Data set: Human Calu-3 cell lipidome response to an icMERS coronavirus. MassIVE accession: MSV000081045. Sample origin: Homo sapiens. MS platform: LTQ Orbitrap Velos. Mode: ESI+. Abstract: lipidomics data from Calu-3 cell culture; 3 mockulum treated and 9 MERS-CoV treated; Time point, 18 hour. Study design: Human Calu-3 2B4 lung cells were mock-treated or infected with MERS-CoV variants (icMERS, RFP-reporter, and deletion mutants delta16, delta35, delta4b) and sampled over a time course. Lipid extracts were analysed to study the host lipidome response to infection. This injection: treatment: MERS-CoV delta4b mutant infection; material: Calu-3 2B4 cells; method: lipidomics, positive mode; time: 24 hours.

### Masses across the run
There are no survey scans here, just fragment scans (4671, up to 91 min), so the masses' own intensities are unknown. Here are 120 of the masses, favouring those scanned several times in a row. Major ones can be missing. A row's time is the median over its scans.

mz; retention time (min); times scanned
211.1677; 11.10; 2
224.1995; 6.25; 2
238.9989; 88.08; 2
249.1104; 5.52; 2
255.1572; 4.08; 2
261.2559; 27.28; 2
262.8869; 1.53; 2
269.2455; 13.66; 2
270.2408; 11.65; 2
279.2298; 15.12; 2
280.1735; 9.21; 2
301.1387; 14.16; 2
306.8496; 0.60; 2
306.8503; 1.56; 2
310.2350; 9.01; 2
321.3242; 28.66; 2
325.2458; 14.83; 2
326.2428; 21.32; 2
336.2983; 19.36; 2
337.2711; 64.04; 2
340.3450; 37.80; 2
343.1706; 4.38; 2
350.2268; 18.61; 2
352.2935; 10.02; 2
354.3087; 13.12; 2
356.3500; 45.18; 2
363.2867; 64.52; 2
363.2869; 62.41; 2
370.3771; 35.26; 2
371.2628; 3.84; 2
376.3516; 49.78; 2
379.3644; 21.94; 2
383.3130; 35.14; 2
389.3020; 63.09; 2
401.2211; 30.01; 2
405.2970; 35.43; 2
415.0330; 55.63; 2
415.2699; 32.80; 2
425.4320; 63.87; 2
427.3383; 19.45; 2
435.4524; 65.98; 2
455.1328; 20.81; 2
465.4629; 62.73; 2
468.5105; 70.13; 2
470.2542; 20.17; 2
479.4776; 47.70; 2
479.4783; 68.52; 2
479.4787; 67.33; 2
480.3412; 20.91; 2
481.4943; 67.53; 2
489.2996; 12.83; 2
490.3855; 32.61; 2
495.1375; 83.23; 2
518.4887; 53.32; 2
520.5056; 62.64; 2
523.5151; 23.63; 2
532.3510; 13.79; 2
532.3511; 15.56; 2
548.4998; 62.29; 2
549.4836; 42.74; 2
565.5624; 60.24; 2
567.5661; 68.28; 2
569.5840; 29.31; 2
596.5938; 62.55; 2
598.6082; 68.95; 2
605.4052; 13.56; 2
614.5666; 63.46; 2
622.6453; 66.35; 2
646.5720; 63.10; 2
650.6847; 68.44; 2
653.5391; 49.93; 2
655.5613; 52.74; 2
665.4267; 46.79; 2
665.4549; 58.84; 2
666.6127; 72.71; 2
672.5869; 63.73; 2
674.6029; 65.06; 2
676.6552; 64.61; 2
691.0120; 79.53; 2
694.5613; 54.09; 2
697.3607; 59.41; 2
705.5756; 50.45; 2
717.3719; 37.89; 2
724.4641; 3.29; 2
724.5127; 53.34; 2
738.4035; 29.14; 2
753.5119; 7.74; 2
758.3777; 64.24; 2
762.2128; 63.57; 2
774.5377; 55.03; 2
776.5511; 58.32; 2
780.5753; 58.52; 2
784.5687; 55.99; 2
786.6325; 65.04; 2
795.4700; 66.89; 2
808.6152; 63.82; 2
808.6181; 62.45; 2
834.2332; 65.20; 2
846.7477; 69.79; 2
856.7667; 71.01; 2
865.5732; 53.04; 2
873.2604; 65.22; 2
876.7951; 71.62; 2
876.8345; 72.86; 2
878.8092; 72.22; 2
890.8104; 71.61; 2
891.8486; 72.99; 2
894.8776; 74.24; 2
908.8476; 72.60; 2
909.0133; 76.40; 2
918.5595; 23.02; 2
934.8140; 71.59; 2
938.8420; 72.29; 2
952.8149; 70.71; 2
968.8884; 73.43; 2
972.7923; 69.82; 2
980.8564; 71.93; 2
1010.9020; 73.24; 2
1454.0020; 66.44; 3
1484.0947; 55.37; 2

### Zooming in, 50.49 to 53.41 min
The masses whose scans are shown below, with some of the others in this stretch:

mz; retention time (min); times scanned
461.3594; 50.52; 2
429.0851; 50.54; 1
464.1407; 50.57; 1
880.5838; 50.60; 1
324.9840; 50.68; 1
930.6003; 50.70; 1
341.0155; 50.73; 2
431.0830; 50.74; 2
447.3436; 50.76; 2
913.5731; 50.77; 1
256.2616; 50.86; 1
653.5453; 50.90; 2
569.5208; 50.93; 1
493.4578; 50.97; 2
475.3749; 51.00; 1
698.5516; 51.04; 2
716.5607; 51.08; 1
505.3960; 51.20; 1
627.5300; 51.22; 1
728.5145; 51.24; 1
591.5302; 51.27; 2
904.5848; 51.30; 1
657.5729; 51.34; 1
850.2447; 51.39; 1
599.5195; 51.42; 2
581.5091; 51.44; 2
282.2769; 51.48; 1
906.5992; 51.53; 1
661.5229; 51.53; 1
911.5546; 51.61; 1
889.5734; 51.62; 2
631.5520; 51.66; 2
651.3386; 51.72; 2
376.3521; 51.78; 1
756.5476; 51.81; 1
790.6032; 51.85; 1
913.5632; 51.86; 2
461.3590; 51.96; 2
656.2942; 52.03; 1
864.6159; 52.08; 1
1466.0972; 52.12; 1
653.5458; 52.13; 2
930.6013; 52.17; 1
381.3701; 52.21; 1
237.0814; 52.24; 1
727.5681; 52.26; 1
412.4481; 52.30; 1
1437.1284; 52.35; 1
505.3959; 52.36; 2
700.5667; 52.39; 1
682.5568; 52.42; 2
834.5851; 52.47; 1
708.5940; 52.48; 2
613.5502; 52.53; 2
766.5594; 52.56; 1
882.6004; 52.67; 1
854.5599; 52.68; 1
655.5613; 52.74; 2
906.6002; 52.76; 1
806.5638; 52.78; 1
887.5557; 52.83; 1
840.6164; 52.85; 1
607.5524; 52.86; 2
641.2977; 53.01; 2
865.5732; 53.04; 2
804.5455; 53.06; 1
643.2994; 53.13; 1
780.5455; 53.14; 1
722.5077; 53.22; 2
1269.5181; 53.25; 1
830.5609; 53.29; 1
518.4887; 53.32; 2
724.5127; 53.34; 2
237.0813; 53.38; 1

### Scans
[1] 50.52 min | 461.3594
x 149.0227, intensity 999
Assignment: Tentative composition C29H49O4+. A better scan would help confirm this. Estimated probability 0.86.
Assigned peaks:
149.0227 C8H5O3+

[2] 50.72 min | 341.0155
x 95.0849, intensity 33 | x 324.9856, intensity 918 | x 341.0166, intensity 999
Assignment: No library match. Tentative formulas, best first: C14H14ClN2O2S2+, score 0.47.

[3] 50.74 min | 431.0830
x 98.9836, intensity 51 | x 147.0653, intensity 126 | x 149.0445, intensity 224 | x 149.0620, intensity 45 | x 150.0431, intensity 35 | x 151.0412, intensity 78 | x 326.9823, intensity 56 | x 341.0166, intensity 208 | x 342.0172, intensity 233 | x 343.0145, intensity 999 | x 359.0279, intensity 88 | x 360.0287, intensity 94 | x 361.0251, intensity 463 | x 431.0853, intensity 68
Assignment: Likely metal adduct ion. Estimated probability 0.54.

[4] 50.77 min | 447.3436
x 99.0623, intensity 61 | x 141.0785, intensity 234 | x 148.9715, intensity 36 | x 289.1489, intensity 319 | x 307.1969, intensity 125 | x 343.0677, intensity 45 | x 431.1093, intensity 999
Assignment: Tentative composition C28H47O4+. A better scan would help confirm this. Much of the strong signal is not assigned to this ion.

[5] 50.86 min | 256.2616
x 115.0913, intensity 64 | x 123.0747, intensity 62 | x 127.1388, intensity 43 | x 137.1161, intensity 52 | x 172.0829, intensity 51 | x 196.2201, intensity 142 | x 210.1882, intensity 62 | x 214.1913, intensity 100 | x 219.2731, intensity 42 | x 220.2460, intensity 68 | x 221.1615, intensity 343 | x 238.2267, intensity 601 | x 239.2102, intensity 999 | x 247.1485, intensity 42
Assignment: Tentative composition C16H34NO+. Much of the strong signal is not assigned to this ion.

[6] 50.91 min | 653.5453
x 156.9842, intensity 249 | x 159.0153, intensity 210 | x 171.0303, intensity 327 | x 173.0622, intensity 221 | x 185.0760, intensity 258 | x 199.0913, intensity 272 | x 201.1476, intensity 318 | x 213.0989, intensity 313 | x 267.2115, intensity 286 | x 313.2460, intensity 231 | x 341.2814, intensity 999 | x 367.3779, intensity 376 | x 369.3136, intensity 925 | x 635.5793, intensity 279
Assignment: Ion formula C43H73O4+; adduct and structure open. A better scan would help confirm this.

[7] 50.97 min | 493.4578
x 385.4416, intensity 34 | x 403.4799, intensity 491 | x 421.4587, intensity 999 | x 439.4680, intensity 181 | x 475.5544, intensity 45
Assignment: Tentative composition C32H61O3+. This ion alone may not settle the call.

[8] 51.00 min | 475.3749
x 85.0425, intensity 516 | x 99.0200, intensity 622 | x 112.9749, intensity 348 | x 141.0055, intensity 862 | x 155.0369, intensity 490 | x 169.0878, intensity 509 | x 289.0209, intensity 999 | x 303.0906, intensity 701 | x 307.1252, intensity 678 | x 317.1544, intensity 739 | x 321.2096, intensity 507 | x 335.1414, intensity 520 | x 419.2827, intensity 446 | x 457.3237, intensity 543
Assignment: Ion formula C30H51O4+; adduct and structure open. A better scan would help confirm this. Much of the strong signal is not assigned to this ion.

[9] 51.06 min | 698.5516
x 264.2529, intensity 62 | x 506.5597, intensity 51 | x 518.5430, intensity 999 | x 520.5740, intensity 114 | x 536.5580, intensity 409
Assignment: Likely inorganic or metal-containing ion. Estimated probability 0.80.

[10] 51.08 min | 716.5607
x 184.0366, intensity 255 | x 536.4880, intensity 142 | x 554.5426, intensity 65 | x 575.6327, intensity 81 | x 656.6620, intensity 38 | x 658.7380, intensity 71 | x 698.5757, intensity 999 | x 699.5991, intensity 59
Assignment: Tentative composition C40H78NO9+. A better scan would help confirm this. Much of the strong signal is not assigned to this ion.

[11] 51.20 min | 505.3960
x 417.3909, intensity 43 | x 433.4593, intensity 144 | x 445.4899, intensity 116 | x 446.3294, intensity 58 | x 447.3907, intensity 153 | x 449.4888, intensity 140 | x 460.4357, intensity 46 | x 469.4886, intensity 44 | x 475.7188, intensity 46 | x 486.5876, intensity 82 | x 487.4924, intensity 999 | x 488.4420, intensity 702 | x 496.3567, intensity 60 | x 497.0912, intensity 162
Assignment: Ion formula C30H53N2O4+; adduct and structure open. A better scan would help confirm this.

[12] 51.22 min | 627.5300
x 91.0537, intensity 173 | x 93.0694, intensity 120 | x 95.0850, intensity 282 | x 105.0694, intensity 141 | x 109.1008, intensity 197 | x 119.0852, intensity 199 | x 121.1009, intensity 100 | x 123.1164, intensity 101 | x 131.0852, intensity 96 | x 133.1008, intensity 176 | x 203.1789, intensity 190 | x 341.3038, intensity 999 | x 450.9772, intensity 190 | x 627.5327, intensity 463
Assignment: Tentative composition C41H71O4+.
Assigned peaks:
91.0537 C7H7+
93.0694 C7H9+
95.0850 C7H11+
105.0694 C8H9+
109.1008 C8H13+
119.0852 C9H11+
121.1009 C9H13+
123.1164 C9H15+
131.0852 C10H11+
133.1008 C10H13+
203.1789 C15H23+
341.3038 C21H41O3+
627.5327 C41H71O4+ precursor

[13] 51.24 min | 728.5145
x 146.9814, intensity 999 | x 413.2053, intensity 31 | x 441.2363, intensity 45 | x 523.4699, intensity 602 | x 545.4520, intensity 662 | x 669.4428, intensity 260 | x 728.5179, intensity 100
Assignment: Ion C38H76NNaO8P+, likely [M+Na]+ of C38H76NO8P; structure open. Estimated probability 0.90.
Assigned peaks:
146.9814 C2H5NaO4P+
441.2363 C21H39NaO6P+
523.4699 C33H63O4+
545.4520 C33H62NaO4+
669.4428 C35H67NaO8P+ (C3H9N lost)
728.5179 C38H76NNaO8P+ precursor

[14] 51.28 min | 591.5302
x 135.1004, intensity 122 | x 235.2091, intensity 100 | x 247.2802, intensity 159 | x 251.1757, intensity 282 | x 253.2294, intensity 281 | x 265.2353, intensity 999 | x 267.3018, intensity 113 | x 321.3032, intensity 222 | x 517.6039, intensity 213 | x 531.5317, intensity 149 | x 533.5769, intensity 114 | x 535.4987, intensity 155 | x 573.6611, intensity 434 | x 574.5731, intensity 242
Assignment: Tentative composition C38H71O4+. A better scan would help confirm this.

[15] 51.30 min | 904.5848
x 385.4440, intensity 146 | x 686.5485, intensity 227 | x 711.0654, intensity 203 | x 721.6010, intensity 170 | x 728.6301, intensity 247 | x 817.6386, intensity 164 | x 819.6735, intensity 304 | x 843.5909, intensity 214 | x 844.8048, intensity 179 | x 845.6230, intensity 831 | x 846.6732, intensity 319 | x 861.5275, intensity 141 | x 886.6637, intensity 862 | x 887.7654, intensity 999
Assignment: Tentative composition C47H87NO13P+.

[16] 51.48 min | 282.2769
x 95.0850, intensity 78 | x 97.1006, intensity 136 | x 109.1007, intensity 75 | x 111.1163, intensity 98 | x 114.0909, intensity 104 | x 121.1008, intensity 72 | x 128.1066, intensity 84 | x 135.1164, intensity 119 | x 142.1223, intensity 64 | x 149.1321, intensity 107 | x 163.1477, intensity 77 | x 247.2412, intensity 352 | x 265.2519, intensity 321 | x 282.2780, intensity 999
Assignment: Tentatively the lipid FA 18:1 amide (C18H35NO, [M+H]+). Estimated probability 0.61.
Assigned peaks:
95.0850 C7H11+
97.1006 C7H13+
109.1007 C8H13+
111.1163 C8H15+
114.0909 C6H12NO+
121.1008 C9H13+
128.1066 C7H14NO+
135.1164 C10H15+
142.1223 C8H16NO+
149.1321 C11H17+
247.2412 C18H31+ (H2O + NH3 lost)
265.2519 C18H33O+ (NH3 lost)
282.2780 C18H36NO+ precursor

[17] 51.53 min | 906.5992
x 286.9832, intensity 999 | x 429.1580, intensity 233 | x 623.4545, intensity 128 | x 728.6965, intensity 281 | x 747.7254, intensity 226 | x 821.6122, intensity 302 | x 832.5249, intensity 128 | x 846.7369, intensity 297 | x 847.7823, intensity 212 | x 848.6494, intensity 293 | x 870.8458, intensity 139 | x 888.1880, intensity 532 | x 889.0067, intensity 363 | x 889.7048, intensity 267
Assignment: Tentative composition C47H89NO13P+. A better scan would help confirm this. Much of the strong signal is not assigned to this ion.

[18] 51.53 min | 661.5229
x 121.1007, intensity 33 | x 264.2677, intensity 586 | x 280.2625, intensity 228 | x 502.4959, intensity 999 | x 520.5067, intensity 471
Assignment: Likely the lipid PE-Cer 34:1;O2 (C36H73N2O6P, [M+H]+). Estimated probability 0.83.
Assigned peaks:
264.2677 C18H34N+
280.2625 C18H34NO+
502.4959 C34H64NO+
520.5067 C34H66NO2+

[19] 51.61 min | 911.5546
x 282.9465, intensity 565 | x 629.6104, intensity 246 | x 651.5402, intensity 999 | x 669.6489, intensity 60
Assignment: Ion C47H85NaO13P+, likely [M+Na]+ of C47H85O13P; structure open. A better scan would help confirm this. Estimated probability 0.75.
Assigned peaks:
282.9465 C6H4O11P+
651.5402 C36H75O9+

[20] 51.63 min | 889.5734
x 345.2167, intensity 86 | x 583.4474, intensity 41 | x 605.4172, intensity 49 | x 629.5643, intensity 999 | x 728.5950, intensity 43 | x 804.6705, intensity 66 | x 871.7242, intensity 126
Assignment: Comes out with scan 19, and the two masses fit one molecule, C47H85O13P, as [M+Na]+ there and [M+H]+ here. The ion is then C47H86O13P+.
Assigned peaks:
345.2167 C18H34O4P+
583.4474 C34H64O5P+
605.4172 C32H62O8P+
629.5643 C45H73O+

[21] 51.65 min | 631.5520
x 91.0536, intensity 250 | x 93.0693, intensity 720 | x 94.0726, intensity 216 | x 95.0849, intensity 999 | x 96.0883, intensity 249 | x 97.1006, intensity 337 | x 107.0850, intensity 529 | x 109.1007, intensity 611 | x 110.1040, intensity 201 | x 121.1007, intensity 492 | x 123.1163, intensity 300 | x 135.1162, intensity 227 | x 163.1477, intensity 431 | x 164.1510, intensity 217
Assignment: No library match. Tentative formulas, best first: C43H71N2O+, score 0.38. By mass alone: 163.1477 C12H19+, 135.1162 C10H15+, 123.1163 C9H15+, 121.1007 C9H13+, 109.1007 C8H13+, 107.0850 C8H11+, 97.1006 C7H13+, 95.0849 C7H11+, 93.0693 C7H9+, 91.0536 C7H7+. Commonly read as 91.0536 (benzyl or tropylium), though other structures fit.

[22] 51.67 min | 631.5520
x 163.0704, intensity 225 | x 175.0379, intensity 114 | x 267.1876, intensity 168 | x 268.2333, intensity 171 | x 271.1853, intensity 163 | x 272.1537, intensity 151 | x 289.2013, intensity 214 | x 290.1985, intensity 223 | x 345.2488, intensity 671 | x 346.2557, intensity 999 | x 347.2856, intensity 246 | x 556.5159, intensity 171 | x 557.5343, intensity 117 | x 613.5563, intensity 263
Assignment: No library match. No confident formula.

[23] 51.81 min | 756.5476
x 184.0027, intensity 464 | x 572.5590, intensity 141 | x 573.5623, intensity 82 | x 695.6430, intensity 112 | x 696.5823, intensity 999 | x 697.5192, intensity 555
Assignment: Tentative composition C42H79NO8P+. A better scan would help confirm this.

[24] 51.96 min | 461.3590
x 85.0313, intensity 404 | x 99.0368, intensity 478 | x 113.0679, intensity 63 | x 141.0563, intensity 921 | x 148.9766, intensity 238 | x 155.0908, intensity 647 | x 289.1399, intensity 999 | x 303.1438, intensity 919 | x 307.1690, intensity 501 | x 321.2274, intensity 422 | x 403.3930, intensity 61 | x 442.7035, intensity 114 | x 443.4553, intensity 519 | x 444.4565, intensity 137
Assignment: Ion formula C29H49O4+; adduct and structure open. A better scan would help confirm this. Much of the strong signal is not assigned to this ion.

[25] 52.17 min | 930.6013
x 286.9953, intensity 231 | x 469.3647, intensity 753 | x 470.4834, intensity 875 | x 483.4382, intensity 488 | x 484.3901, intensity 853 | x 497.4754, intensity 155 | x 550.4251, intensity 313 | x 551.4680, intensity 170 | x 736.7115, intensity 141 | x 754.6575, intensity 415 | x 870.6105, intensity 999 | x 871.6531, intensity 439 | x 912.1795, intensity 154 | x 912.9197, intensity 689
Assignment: Tentative composition C49H89NO13P+. A better scan would help confirm this.

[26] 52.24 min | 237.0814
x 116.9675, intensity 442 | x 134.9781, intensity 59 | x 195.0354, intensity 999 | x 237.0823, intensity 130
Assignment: Likely inorganic or metal-containing ion. Estimated probability 0.93.

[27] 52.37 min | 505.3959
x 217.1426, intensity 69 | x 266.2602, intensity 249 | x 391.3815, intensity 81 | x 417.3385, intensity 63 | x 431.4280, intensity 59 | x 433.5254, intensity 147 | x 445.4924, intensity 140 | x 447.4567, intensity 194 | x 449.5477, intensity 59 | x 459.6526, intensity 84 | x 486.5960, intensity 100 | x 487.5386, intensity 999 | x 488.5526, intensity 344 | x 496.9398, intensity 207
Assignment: Tentative composition C30H53N2O4+. A better scan would help confirm this.

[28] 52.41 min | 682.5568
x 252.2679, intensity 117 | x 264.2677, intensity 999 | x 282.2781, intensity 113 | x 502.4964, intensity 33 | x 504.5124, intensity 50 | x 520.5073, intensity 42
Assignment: Likely the lipid HexCer 34:1;O2 (C40H77NO8, [M+H-H2O]+). Estimated probability 0.81.
Assigned peaks:
252.2679 C17H34N+
264.2677 C18H34N+
282.2781 C18H36NO+
504.5124 C34H66NO+
520.5073 C34H66NO2+

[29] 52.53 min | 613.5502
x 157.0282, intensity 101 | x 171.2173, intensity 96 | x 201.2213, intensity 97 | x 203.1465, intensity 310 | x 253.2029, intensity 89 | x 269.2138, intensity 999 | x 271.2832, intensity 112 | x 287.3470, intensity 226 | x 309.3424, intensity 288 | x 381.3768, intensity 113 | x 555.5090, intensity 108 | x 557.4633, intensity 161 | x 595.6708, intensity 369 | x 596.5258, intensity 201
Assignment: Tentative composition C41H73O3+. A better scan would help confirm this.

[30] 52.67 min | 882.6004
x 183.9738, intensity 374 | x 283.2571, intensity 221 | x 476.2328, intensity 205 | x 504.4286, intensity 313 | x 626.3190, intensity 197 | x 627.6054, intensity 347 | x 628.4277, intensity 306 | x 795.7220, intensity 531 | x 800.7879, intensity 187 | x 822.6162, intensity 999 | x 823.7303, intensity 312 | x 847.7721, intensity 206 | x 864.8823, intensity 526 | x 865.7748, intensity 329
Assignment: Tentative composition C45H89NO13P+. This ion alone may not settle the call.

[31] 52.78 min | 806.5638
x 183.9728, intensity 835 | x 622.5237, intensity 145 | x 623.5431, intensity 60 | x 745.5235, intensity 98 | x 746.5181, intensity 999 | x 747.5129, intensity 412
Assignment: Tentative composition C46H81NO8P+. A better scan would help confirm this.

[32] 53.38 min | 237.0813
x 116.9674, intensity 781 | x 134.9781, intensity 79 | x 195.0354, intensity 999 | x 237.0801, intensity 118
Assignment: Likely inorganic or metal-containing ion. Estimated probability 0.93.

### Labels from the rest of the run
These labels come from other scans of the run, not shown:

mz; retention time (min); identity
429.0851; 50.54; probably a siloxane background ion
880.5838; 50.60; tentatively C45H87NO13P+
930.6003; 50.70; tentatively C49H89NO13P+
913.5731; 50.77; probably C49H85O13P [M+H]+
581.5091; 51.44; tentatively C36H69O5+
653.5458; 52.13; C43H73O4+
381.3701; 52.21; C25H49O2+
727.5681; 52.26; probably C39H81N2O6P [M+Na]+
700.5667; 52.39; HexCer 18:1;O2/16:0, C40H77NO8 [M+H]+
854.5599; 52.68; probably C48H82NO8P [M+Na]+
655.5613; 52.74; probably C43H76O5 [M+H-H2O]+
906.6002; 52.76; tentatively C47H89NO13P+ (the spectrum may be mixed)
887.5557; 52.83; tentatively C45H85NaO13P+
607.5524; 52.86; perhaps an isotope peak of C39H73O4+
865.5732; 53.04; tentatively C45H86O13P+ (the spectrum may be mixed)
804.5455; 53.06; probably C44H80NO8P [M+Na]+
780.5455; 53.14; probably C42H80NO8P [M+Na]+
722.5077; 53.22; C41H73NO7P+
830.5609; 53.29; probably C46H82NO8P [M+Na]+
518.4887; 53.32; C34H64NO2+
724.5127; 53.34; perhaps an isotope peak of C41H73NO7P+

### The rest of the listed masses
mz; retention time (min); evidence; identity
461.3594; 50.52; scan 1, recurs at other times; tentatively C29H49O4+ (perhaps background, or a peak's tail)
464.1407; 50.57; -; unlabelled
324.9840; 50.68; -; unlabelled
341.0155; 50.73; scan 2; unlabelled
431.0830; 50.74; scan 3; probably a metal adduct ion
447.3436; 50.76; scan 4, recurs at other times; tentatively C28H47O4+ (the spectrum may be mixed) (perhaps background, or a peak's tail)
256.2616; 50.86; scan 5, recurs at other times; tentatively C16H34NO+ (the spectrum may be mixed) (perhaps background, or a peak's tail)
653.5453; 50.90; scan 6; probably C43H73O4+
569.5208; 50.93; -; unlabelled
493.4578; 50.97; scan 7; tentatively C32H61O3+
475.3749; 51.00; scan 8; probably C30H51O4+ (the spectrum may be mixed)
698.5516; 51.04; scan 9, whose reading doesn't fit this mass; unlabelled
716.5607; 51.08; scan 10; tentatively C40H78NO9+ (the spectrum may be mixed)
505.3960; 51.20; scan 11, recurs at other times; probably C30H53N2O4+ (perhaps background, or a peak's tail)
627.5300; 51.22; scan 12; tentatively C41H71O4+
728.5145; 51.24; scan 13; probably C38H76NO8P [M+Na]+
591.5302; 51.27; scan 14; tentatively C38H71O4+
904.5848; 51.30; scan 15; tentatively C47H87NO13P+
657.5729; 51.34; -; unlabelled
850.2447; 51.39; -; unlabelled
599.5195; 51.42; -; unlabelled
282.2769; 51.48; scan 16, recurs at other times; tentatively FA 18:1 amide, C18H35NO [M+H]+, usually a lab contaminant (perhaps background, or a peak's tail)
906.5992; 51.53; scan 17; tentatively C47H89NO13P+ (the spectrum may be mixed)
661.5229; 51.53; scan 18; likely PE-Cer 34:1;O2, C36H73N2O6P [M+H]+
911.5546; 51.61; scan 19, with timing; probably [M+Na]+ of the molecule that gives 889.5734 (C47H85O13P)
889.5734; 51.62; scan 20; probably C47H85O13P [M+H]+
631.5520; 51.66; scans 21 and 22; unlabelled
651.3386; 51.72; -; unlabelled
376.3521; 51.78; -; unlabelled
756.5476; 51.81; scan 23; tentatively C42H79NO8P+
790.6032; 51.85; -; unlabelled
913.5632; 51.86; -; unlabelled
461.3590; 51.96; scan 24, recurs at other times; probably C29H49O4+ (the spectrum may be mixed) (perhaps background, or a peak's tail)
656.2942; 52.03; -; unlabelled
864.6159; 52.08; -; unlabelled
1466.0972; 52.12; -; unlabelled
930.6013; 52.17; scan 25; tentatively C49H89NO13P+
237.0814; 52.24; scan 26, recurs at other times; probably an inorganic or metal-containing ion (perhaps background, or a peak's tail)
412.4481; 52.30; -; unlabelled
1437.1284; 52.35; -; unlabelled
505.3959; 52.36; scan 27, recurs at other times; tentatively C30H53N2O4+ (perhaps background, or a peak's tail)
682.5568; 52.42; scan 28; likely HexCer 34:1;O2, C40H77NO8 [M+H-H2O]+
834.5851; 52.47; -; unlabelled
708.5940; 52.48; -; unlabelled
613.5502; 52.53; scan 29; tentatively C41H73O3+
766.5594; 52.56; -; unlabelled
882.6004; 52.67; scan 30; tentatively C45H89NO13P+
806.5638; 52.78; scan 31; tentatively C46H81NO8P+
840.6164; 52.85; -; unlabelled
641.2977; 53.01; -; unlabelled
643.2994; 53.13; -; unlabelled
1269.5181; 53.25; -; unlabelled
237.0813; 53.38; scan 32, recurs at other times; probably an inorganic or metal-containing ion (perhaps background, or a peak's tail)

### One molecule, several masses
- At 51.62 min, 2 masses probably come from one molecule, C47H85O13P: 889.5734 [M+H]+ and 911.5546 [M+Na]+.